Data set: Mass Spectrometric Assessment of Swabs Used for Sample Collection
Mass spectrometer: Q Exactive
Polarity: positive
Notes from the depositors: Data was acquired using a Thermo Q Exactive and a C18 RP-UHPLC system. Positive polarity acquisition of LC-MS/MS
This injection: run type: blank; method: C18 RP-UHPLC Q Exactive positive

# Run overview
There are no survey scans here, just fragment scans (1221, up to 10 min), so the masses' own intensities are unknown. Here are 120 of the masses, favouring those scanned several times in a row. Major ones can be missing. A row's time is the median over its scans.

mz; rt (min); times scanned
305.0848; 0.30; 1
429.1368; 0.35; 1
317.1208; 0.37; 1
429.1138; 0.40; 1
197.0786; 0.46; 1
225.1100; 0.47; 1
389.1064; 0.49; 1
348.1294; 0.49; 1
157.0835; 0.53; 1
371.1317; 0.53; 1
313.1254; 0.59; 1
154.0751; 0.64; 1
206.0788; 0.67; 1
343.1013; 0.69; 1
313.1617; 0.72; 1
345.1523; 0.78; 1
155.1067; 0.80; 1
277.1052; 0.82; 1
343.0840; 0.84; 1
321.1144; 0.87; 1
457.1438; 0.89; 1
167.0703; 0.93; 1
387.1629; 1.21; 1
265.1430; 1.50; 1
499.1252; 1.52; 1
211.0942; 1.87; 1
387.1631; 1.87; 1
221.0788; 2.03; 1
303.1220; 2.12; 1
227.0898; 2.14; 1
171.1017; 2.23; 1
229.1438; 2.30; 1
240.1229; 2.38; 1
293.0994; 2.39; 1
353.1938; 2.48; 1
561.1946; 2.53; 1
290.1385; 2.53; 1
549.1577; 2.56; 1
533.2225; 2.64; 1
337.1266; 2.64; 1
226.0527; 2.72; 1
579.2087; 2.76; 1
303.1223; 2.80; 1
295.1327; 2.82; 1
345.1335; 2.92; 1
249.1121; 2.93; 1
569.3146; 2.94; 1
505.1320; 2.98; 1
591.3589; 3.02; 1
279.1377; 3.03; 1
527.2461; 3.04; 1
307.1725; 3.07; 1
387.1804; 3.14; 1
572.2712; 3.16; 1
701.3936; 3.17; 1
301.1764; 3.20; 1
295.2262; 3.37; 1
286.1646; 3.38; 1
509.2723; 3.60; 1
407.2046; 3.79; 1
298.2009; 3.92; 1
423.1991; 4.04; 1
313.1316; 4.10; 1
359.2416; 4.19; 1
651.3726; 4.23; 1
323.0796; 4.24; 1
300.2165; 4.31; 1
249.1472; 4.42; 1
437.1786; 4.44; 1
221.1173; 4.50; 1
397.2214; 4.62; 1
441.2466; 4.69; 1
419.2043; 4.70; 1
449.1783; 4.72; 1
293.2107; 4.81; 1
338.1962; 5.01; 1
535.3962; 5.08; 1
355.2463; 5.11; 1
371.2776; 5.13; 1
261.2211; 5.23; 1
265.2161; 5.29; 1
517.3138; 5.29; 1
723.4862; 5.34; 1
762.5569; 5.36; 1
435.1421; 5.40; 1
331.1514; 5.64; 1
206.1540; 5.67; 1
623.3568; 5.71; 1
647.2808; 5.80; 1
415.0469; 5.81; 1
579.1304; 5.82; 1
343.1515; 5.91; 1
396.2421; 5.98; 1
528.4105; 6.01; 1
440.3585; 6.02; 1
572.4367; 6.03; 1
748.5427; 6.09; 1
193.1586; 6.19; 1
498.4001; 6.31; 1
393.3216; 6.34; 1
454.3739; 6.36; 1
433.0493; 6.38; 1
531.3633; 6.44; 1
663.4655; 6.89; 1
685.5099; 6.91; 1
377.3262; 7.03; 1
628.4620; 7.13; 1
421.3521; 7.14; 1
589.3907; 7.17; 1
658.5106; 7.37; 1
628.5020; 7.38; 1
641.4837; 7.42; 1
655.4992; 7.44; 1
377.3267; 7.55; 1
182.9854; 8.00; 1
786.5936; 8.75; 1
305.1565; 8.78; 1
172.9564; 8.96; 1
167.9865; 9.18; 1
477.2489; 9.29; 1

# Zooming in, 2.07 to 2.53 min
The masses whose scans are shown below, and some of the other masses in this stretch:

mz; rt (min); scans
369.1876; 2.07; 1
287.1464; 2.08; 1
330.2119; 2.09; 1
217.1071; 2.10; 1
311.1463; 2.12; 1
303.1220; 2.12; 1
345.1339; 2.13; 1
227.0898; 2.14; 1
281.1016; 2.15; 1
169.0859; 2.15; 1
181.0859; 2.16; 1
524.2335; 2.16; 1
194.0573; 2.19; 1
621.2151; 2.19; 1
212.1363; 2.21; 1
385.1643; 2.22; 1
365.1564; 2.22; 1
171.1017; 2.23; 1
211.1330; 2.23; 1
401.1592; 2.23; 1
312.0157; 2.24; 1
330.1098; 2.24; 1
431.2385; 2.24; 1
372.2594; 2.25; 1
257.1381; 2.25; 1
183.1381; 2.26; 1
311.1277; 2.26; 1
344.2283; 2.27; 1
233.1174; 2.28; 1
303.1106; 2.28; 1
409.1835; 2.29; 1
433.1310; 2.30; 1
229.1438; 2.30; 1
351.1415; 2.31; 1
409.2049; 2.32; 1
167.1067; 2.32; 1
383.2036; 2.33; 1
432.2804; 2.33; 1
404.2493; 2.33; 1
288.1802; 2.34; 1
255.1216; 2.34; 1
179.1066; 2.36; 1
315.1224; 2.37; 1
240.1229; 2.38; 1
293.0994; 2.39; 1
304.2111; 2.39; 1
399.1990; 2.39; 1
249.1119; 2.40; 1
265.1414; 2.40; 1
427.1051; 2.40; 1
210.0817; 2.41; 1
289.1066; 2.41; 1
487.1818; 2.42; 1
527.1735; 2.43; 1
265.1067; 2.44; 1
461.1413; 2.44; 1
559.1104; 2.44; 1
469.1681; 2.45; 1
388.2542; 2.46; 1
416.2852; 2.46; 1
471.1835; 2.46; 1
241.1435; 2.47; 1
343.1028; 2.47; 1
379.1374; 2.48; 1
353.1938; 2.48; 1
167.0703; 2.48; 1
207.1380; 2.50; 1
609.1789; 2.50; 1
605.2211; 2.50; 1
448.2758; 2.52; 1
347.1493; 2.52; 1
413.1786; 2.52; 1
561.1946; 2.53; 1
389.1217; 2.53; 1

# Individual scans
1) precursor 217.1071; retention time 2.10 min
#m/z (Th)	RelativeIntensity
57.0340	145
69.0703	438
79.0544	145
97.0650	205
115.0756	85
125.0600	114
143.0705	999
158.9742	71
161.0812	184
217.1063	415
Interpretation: Ion formula probably C10H17O5+. Confidence 0.59.
Peak formulas, by exact mass:
  57.0340 = C3H5O+
  69.0703 = C5H9+
  79.0544 = C6H7+
  97.0650 = C6H9O+
  115.0756 = C6H11O2+
  125.0600 = C7H9O2+
  143.0705 = C7H11O3+
  161.0812 = C7H13O4+
  217.1063 = precursor

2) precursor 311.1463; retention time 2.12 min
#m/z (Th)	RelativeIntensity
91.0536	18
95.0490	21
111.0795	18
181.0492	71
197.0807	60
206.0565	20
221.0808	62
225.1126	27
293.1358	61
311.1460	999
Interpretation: Composition C14H24NaO6+; not identified further. This scan alone may not settle the call. Confidence 0.91.
Peak formulas, by exact mass:
  91.0536 = C7H7+
  95.0490 = C6H7O+
  197.0807 = C10H13O4+
  225.1126 = C12H17O4+
  293.1358 = C14H22NaO5+
  311.1460 = precursor

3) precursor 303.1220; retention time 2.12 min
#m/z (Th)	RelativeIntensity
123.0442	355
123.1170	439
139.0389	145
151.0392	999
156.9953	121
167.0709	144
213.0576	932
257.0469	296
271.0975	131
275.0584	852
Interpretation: Ion formula probably C17H19O5+.

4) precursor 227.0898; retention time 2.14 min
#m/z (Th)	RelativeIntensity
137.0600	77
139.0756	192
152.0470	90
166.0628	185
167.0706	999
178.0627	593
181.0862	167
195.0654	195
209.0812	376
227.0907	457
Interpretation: Ion C11H15O5+, likely [M+H]+ of C11H14O5; structure open. Confidence 0.83.
Peak formulas, by exact mass:
  137.0600 = C8H9O2+
  139.0756 = C8H11O2+
  166.0628 = C9H10O3+•
  167.0706 = C9H11O3+
  178.0627 = C10H10O3+•
  181.0862 = C10H13O3+
  195.0654 = C10H11O4+
  209.0812 = C11H13O4+
  227.0907 = precursor

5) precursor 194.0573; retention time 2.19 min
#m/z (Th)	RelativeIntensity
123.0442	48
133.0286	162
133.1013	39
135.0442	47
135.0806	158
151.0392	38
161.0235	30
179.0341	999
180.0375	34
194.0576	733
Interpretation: Probably not a sample metabolite as such: calcium adduct ion, CaC4H14N2O4+. Confidence 0.63.

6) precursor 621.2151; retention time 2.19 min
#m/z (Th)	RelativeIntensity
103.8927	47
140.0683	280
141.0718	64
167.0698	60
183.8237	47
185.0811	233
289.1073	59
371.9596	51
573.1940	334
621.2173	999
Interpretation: Composition C28H38NaO14+; not identified further. This scan alone may not settle the call. Confidence 0.91.
Peak formulas, by exact mass:
  167.0698 = C9H11O3+
  185.0811 = C9H13O4+
  289.1073 = C16H17O5+
  573.1940 = C27H34NaO12+
  621.2173 = precursor

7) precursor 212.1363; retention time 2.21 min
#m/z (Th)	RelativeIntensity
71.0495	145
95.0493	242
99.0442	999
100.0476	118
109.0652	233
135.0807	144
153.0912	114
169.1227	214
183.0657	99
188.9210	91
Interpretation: Composition C12H19O3+; not identified further. What was isolated is the M+1 isotope of that ion. Confidence 0.98.

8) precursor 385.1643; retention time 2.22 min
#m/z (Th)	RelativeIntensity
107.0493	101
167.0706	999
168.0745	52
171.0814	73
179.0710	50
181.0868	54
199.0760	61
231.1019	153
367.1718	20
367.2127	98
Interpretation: Ion C22H25O6+, likely [M+H]+ of C22H24O6; structure open. Confidence 0.76.
Peak formulas, by exact mass:
  107.0493 = C7H7O+
  167.0706 = C9H11O3+
  171.0814 = C12H11O+
  179.0710 = C10H11O3+
  181.0868 = C10H13O3+
  199.0760 = C13H11O2+
  231.1019 = C14H15O3+

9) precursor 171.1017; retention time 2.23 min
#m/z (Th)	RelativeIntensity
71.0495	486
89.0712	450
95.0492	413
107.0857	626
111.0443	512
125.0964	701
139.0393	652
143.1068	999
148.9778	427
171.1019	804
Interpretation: Ion C9H15O3+, likely [M+H]+ of C9H14O3; structure open. Confidence 0.86.
Peak formulas, by exact mass:
  71.0495 = C4H7O+
  95.0492 = C6H7O+
  107.0857 = C8H11+
  111.0443 = C6H7O2+
  125.0964 = C8H13O+
  143.1068 = C8H15O2+
  171.1019 = precursor

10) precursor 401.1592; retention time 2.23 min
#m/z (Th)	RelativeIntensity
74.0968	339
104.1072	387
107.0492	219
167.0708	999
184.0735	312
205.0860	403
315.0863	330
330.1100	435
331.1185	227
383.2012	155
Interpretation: Fragments with one fitting formula: 107.0492 C7H7O+, 104.1072 C5H14NO+, 74.0968 C4H12N+. Often a marker: 104.1072 (choline); isomers are possible.

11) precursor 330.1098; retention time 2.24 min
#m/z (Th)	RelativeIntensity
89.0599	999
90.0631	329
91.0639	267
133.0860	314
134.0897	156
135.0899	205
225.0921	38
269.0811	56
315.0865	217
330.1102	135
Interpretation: Fragments with one fitting formula: 133.0860 C6H13O3+, 89.0599 C4H9O2+. Often a marker: 133.0860 (polyethylene glycol unit), 89.0599 (polyethylene glycol unit); isomers are possible.

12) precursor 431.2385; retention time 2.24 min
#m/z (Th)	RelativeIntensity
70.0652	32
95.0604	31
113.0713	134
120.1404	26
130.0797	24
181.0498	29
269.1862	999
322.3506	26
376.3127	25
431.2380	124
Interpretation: Ion formula probably C20H35N2O8+. Confidence 0.64.
Peak formulas, by exact mass:
  113.0713 = C5H9N2O+
  269.1862 = C14H25N2O3+
  431.2380 = precursor

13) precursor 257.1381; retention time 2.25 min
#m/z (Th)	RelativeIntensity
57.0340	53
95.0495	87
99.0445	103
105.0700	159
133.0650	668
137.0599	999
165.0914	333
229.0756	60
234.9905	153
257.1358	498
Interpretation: Tentatively 2-[4-(3-Hydroxypropyl)-2-methoxyphenoxy]-1,3-propanediol, COc1cc(CCCO)ccc1OC(CO)CO (C13H20O5, [M+H]+). Confidence 0.62.
Ranked candidates for C13H20O5 [M+H]+:
  2-[4-(3-Hydroxypropyl)-2-methoxyphenoxy]-1,3-propanediol, COc1cc(CCCO)ccc1OC(CO)CO 62%
  not listed 38%
Peak formulas, by exact mass:
  57.0340 = C3H5O+
  95.0495 = C6H7O+
  99.0445 = C5H7O2+
  105.0700 = C8H9+
  133.0650 = C9H9O+
  137.0599 = C8H9O2+
  165.0914 = C10H13O2+
  257.1358 = precursor

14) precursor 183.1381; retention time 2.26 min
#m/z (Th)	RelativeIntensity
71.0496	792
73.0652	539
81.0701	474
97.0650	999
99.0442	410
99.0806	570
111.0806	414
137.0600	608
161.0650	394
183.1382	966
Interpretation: Ion C11H19O2+, likely [M+H]+ of C11H18O2; structure open. Confidence 0.81.
Peak formulas, by exact mass:
  71.0496 = C4H7O+
  73.0652 = C4H9O+
  81.0701 = C6H9+
  97.0650 = C6H9O+
  99.0442 = C5H7O2+
  99.0806 = C6H11O+
  111.0806 = C7H11O+
  183.1382 = precursor

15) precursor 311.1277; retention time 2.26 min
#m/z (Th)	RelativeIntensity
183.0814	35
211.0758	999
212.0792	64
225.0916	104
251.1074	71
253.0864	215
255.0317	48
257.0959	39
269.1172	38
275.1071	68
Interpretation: Composition C19H19O4+; not identified further. Confidence 1.00.
Peak formulas, by exact mass:
  211.0758 = C14H11O2+
  225.0916 = C15H13O2+
  251.1074 = C17H15O2+
  253.0864 = C16H13O3+
  275.1071 = C19H15O2+

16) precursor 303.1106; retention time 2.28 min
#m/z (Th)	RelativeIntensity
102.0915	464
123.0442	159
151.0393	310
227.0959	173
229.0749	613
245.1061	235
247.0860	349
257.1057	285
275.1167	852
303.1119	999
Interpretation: Mass differences fit CO to 275.1167, CH2O2 to 257.1057. Fragments with one fitting formula: 123.0442 C7H7O2+, 102.0915 C5H12NO+.

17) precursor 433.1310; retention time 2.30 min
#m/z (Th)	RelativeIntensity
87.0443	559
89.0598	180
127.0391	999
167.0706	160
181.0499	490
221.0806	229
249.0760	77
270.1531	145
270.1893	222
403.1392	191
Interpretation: Tentatively Licoagroside B, Cc1occc(=O)c1OC1OC(COC(=O)CC(C)(O)CC(=O)O)C(O)C(O)C1O or a related isomer (C18H24O12, [M+H]+). Confidence 0.56.
Ranked candidates for C18H24O12 [M+H]+:
  Licoagroside B, Cc1occc(=O)c1OC1OC(COC(=O)CC(C)(O)CC(=O)O)C(O)C(O)C1O 16%
  not listed 84%
Peak formulas, by exact mass:
  87.0443 = C4H7O2+
  89.0598 = C4H9O2+
  127.0391 = C6H7O3+
  167.0706 = C9H11O3+
  181.0499 = C9H9O4+
  221.0806 = C12H13O4+
  249.0760 = C13H13O5+

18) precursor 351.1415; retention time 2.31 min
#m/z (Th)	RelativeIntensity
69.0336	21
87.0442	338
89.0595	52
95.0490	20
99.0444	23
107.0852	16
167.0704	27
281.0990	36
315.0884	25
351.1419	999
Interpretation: Ion formula probably C16H24NaO7+. This ion alone may not settle the call. Confidence 0.64.
Peak formulas, by exact mass:
  69.0336 = C4H5O+
  87.0442 = C4H7O2+
  89.0595 = C4H9O2+
  95.0490 = C6H7O+
  99.0444 = C5H7O2+
  107.0852 = C8H11+
  167.0704 = C9H11O3+
  281.0990 = C12H18NaO6+
  351.1419 = precursor

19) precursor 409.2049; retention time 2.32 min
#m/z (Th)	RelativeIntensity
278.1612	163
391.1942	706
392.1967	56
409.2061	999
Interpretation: Mass differences fit H2O to 391.1942.

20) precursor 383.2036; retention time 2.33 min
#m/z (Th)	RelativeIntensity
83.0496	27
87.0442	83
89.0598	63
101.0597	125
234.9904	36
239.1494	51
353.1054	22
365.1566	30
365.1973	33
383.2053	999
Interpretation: Ion formula probably C18H32NaO7+. This scan alone may not settle the call. Confidence 0.71.
Peak formulas, by exact mass:
  83.0496 = C5H7O+
  87.0442 = C4H7O2+
  89.0598 = C4H9O2+
  101.0597 = C5H9O2+
  239.1494 = C10H23O6+
  383.2053 = precursor

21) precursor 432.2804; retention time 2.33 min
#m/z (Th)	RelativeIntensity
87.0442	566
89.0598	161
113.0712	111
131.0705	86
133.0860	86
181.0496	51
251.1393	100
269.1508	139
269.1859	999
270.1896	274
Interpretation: Ion formula probably C18H42NO10+.

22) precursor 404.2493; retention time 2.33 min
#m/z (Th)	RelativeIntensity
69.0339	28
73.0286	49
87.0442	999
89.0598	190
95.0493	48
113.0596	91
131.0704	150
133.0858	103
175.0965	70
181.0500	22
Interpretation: Ion formula probably C16H38NO10+. This ion alone may not settle the call. Confidence 0.62.
Peak formulas, by exact mass:
  73.0286 = C3H5O2+
  87.0442 = C4H7O2+
  89.0598 = C4H9O2+
  95.0493 = C6H7O+
  113.0596 = C6H9O2+
  131.0704 = C6H11O3+
  133.0858 = C6H13O3+
  175.0965 = C8H15O4+

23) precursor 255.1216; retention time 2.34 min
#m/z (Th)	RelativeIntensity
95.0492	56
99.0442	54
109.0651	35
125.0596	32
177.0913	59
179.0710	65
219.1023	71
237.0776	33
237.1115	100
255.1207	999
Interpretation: Mass differences fit H2O to 237.1115. Fragments with one fitting formula: 109.0651 C7H9O+, 99.0442 C5H7O2+, 95.0492 C6H7O+.

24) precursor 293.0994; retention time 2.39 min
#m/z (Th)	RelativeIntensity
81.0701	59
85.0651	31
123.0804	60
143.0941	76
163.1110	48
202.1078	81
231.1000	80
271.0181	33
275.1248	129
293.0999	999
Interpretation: Ion formula probably C13H18NaO6+. Confidence 0.60.
Peak formulas, by exact mass:
  81.0701 = C6H9+
  85.0651 = C5H9O+
  123.0804 = C8H11O+
  163.1110 = C11H15O+
  231.1000 = C12H16NaO3+
  293.0999 = precursor

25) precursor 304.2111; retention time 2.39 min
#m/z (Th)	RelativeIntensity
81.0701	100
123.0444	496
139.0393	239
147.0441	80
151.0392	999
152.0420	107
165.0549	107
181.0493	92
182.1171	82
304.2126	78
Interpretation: Fragments with one fitting formula: 81.0701 C6H9+.

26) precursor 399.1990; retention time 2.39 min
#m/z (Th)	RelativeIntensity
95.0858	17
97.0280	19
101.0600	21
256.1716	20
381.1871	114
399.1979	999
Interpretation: Composition C18H32NaO8+; not identified further. Confidence 0.91.
Peak formulas, by exact mass:
  95.0858 = C7H11+
  97.0280 = C5H5O2+
  101.0600 = C5H9O2+
  381.1871 = C18H30NaO7+
  399.1979 = precursor

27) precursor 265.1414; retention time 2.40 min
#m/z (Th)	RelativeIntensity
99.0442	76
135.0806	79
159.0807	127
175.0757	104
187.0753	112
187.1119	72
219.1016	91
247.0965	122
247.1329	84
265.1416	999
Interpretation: Ion C13H22NaO4+, likely [M+Na]+ of C13H22O4; structure open. This ion alone may not settle the call. Confidence 0.84.
Peak formulas, by exact mass:
  99.0442 = C5H7O2+
  135.0806 = C9H11O+
  159.0807 = C11H11O+
  187.1119 = C13H15O+
  265.1416 = precursor

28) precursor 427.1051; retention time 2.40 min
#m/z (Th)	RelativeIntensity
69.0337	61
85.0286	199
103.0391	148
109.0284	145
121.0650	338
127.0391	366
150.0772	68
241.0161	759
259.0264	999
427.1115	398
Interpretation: Fragments with one fitting formula: 127.0391 C6H7O3+, 121.0650 C8H9O+, 109.0284 C6H5O2+, 103.0391 C4H7O3+, 85.0286 C4H5O2+, 69.0337 C4H5O+. Formula candidates: C19H23O9S+ 0.49.

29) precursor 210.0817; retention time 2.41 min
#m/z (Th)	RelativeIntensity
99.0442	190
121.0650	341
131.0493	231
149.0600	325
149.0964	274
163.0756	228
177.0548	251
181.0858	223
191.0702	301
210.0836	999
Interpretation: Fragments with one fitting formula: 149.0964 C10H13O+.

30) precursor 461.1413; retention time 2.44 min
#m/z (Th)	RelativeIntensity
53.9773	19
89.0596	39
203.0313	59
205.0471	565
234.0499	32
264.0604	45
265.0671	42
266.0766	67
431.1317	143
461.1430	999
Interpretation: Ion C21H26NaO10+, likely [M+Na]+ of C21H26O10; structure open. Confidence 0.90.
Ranked candidates for C21H26O10 [M+Na]+:
  COc1cc(C(O)C(CO)Oc2c(OC)cc(C(=O)C(O)CO)cc2OC)ccc1O (in silico) 16%
  not listed 84%
Peak formulas, by exact mass:
  89.0596 = C4H9O2+
  203.0313 = C9H8NaO4+
  205.0471 = C9H10NaO4+
  266.0766 = C11H15NaO6+•
  431.1317 = C20H24NaO9+
  461.1430 = precursor

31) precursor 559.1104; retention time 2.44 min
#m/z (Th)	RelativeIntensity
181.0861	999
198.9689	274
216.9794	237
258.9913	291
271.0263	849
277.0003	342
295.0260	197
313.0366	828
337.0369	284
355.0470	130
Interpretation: Formula candidates: C23H27O14S+ 0.88. If C23H27O14S+: fragments: 355.0470 C15H15O8S+, 337.0369 C15H13O7S+, 313.0366 C13H13O7S+, 295.0260 C13H11O6S+, 277.0003 C9H9O8S+, 271.0263 C11H11O6S+, 258.9913 C9H7O7S+, 216.9794 C7H5O6S+, 181.0861 C10H13O3+.

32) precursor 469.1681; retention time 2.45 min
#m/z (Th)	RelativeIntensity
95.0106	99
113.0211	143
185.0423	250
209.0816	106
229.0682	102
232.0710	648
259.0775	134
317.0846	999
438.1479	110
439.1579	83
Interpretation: Tentatively COc1cc(C=CCO)cc(OC)c1OC(CO)COC1OC(CO)C(O)C(O)C1O or a related isomer (C20H30O11, [M+Na]+). This scan alone may not settle the call. Confidence 0.55.
Peak formulas, by exact mass:
  95.0106 = C3H4NaO2+
  113.0211 = C3H6NaO3+
  185.0423 = C6H10NaO5+
  209.0816 = C11H13O4+
  229.0682 = C8H14NaO6+
  232.0710 = C11H13NaO4+•
  317.0846 = C11H18NaO9+
  439.1579 = C19H28NaO10+

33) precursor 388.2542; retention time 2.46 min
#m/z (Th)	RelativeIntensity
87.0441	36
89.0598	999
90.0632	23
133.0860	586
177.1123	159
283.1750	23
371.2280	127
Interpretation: Likely Octaethylene glycol, OCCOCCOCCOCCOCCOCCOCCOCCO (C16H34O9, [M+NH4]+). Confidence 0.90. Class: Organooxygen compounds.
Ranked candidates for C16H34O9 [M+NH4]+:
  Octaethylene glycol, OCCOCCOCCOCCOCCOCCOCCOCCO 90%
  not listed 10%
Peak formulas, by exact mass:
  89.0598 = C4H9O2+
  133.0860 = C6H13O3+
  177.1123 = C8H17O4+
  371.2280 = C16H35O9+

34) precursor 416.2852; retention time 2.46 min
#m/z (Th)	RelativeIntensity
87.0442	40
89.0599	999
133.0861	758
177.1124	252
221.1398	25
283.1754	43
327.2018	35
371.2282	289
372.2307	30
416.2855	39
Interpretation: Ion C18H42NO9+, likely [M+NH4]+ of C18H38O9; structure open. Confidence 0.84. Class: Organooxygen compounds.
Ranked candidates for C18H38O9 [M+NH4]+:
  3,6,9,12,15,18,21,24-octaoxahexacosan-1-ol, CCOCCOCCOCCOCCOCCOCCOCCOCCO 41%
  not listed 59%
Peak formulas, by exact mass:
  89.0599 = C4H9O2+
  133.0861 = C6H13O3+
  177.1124 = C8H17O4+
  283.1754 = C12H27O7+
  371.2282 = C16H35O9+
  416.2855 = precursor

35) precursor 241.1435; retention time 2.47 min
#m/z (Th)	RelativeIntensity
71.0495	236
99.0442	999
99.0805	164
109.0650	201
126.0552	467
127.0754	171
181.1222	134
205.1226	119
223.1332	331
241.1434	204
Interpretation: Composition C13H21O4+; not identified further. This scan alone may not settle the call. Confidence 0.97.
Ranked candidates for C13H20O4 [M+H]+:
  tridecane-2,5,8,11-tetrone, CCC(=O)CCC(=O)CCC(=O)CCC(C)=O 9%
  tridecane-2,5,8,12-tetrone, CC(=O)CCCC(=O)CCC(=O)CCC(C)=O 5%
  tridecane-2,5,9,12-tetrone, CC(=O)CCC(=O)CCCC(=O)CCC(C)=O 5%
  not listed 81%
Peak formulas, by exact mass:
  71.0495 = C4H7O+
  99.0442 = C5H7O2+
  99.0805 = C6H11O+
  109.0650 = C7H9O+
  127.0754 = C7H11O2+
  181.1222 = C11H17O2+
  205.1226 = C13H17O2+
  223.1332 = C13H19O3+
  241.1434 = precursor

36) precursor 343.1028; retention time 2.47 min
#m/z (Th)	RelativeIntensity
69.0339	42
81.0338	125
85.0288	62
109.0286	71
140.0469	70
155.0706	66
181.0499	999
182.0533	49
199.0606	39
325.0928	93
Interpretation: Tentatively COc1cc(C(=O)OCC2OC(O)C(O)C(O)C2O)cc(OC)c1O or a related isomer (C15H20O10, [M+H-H2O]+). Confidence 0.52. Class: Tannins.
Ranked candidates for C15H20O10 [M+H-H2O]+:
  COc1cc(C(=O)OCC2OC(O)C(O)C(O)C2O)cc(OC)c1O 41%
  Benzoic acid + 1O, 2MeO, O-Hex, COc1cc(C(=O)OC2OC(CO)C(O)C(O)C2O)cc(OC)c1O 5%
  not listed 54%
Peak formulas, by exact mass:
  69.0339 = C4H5O+
  81.0338 = C5H5O+
  85.0288 = C4H5O2+
  109.0286 = C6H5O2+
  155.0706 = C8H11O3+
  181.0499 = C9H9O4+
  325.0928 = C15H17O8+

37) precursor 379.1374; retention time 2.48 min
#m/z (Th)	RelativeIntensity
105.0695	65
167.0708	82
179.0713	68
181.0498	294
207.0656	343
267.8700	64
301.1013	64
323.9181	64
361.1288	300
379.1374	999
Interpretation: Ion C19H23O8+, likely [M+H]+ of C19H22O8; structure open. This scan alone may not settle the call. Confidence 0.84.
Ranked candidates for C19H22O8 [M+H]+:
  COc1cc(C(=O)C(CO)c2cc(OC)c(O)c(OC)c2)cc(OC)c1O 15%
  COc1cc(C(=O)C(CO)Oc2c(OC)cccc2OC)cc(OC)c1O 6%
  not listed 79%
Peak formulas, by exact mass:
  105.0695 = C8H9+
  167.0708 = C9H11O3+
  179.0713 = C10H11O3+
  181.0498 = C9H9O4+
  207.0656 = C11H11O4+
  361.1288 = C19H21O7+
  379.1374 = precursor

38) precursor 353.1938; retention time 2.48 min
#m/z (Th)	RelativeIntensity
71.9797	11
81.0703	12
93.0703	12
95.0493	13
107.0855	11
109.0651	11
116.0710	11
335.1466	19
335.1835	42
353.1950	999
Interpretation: Ion formula probably C17H30NaO6+. Confidence 0.81.
Peak formulas, by exact mass:
  81.0703 = C6H9+
  93.0703 = C7H9+
  95.0493 = C6H7O+
  107.0855 = C8H11+
  109.0651 = C7H9O+
  335.1835 = C17H28NaO5+
  353.1950 = precursor

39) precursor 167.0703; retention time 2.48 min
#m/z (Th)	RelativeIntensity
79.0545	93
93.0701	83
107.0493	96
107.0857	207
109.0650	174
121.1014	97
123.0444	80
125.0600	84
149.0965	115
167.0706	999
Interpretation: Ion C9H11O3+, likely [M+H]+ of C9H10O3; structure open. Confidence 0.82.
Peak formulas, by exact mass:
  79.0545 = C6H7+
  93.0701 = C7H9+
  107.0493 = C7H7O+
  109.0650 = C7H9O+
  123.0444 = C7H7O2+
  125.0600 = C7H9O2+
  167.0706 = precursor

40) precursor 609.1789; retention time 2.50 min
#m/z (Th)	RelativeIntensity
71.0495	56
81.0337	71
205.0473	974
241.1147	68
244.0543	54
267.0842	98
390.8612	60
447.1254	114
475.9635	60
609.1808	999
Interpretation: Ion C26H34NaO15+, likely [M+Na]+ of C26H34O15; structure open. Confidence 0.90. Class: Tannins. This scan alone may not settle the call.
Ranked candidates for C26H34O15 [M+Na]+:
  COc1cc(C(=O)OCC2OC(OC(CO)C(O)c3cc(OC)c(O)c(OC)c3)C(O)C(O)C2O)cc(OC)c1O 28%
  COc1cc(C(=O)OCC2OC(Oc3c(OC)cc(C(O)C(O)CO)cc3OC)C(O)C(O)C2O)cc(OC)c1O (in silico) 10%
  not listed 62%
Peak formulas, by exact mass:
  71.0495 = C4H7O+
  81.0337 = C5H5O+
  205.0473 = C9H10NaO4+
  267.0842 = C11H16NaO6+
  447.1254 = C20H24NaO10+
  609.1808 = precursor

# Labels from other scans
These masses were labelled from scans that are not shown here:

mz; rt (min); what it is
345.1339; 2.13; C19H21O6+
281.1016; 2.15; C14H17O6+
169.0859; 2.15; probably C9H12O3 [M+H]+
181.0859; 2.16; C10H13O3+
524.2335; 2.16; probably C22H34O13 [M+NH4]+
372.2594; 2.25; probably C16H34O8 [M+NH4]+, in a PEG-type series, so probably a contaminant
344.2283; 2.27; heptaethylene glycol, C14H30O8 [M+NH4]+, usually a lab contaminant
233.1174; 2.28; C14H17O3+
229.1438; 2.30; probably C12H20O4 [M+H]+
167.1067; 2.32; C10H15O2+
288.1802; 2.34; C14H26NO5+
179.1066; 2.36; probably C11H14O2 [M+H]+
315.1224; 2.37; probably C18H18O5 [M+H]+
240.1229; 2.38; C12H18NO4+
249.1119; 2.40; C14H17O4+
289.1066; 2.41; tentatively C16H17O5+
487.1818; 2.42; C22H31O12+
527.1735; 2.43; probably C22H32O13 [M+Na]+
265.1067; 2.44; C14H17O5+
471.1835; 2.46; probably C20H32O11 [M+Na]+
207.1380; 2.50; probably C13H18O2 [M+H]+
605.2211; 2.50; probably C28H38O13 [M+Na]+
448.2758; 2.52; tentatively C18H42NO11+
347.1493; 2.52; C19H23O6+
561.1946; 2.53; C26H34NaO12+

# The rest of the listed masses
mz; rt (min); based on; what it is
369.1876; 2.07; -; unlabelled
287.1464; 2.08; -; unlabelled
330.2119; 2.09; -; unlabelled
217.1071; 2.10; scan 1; tentatively C10H17O5+
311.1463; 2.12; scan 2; probably C14H24NaO6+
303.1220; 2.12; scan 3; tentatively C17H19O5+
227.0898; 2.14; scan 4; probably C11H14O5 [M+H]+
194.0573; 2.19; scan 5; probably a calcium adduct ion
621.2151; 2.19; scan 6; probably C28H38NaO14+
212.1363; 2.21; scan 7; perhaps an isotope peak of C12H19O3+
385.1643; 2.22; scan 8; probably C22H24O6 [M+H]+
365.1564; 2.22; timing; probably [M+K]+ of the molecule that gives 344.2283 (heptaethylene glycol), usually a lab contaminant
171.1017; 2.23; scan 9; probably C9H14O3 [M+H]+
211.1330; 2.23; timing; probably [M+H-H2O]+ of the molecule that gives 229.1438 (C12H20O4)
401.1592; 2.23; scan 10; unlabelled
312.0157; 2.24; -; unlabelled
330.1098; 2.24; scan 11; unlabelled
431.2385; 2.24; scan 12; tentatively C20H35N2O8+
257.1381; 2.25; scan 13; tentatively 2-[4-(3-Hydroxypropyl)-2-methoxyphenoxy]-1,3-propanediol, C13H20O5 [M+H]+
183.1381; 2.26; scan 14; probably C11H18O2 [M+H]+
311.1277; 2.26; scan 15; C19H19O4+
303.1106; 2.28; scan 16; unlabelled
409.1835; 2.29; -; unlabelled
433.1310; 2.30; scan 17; tentatively Licoagroside B or an isomer, C18H24O12 [M+H]+
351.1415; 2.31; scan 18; tentatively C16H24NaO7+
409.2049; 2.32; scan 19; unlabelled
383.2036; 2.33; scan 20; tentatively C18H32NaO7+
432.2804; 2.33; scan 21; tentatively C18H42NO10+
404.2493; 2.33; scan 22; tentatively C16H38NO10+
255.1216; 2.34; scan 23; unlabelled
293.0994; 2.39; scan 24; tentatively C13H18NaO6+
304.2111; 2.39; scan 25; unlabelled
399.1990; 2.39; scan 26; C18H32NaO8+
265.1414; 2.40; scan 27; probably C13H22O4 [M+Na]+
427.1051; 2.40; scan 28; unlabelled
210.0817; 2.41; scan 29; unlabelled
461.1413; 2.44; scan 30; probably C21H26O10 [M+Na]+
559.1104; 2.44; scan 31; unlabelled
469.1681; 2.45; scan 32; tentatively COc1cc(C=CCO)cc(OC)c1OC(CO)COC1OC(CO)C(O)C(O)C1O or an isomer, C20H30O11 [M+Na]+
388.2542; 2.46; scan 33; likely Octaethylene glycol, C16H34O9 [M+NH4]+, usually a lab contaminant
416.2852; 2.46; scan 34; probably C18H38O9 [M+NH4]+, in a PEG-type series, so probably a contaminant
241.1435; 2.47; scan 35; probably C13H21O4+
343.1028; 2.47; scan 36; tentatively COc1cc(C(=O)OCC2OC(O)C(O)C(O)C2O)cc(OC)c1O or an isomer, C15H20O10 [M+H-H2O]+
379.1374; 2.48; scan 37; probably C19H22O8 [M+H]+
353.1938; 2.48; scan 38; tentatively C17H30NaO6+
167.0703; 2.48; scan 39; probably C9H10O3 [M+H]+
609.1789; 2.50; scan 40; probably C26H34O15 [M+Na]+
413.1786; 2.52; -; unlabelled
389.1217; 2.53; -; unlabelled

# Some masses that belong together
- At 2.27 min, 2 masses probably come from one molecule, heptaethylene glycol (C14H30O8), usually a lab contaminant: 344.2283 [M+NH4]+ and 365.1564 [M+K]+.
- At 2.30 min, 2 masses probably come from one molecule, C12H20O4: 229.1438 [M+H]+ and 211.1330 [M+H-H2O]+.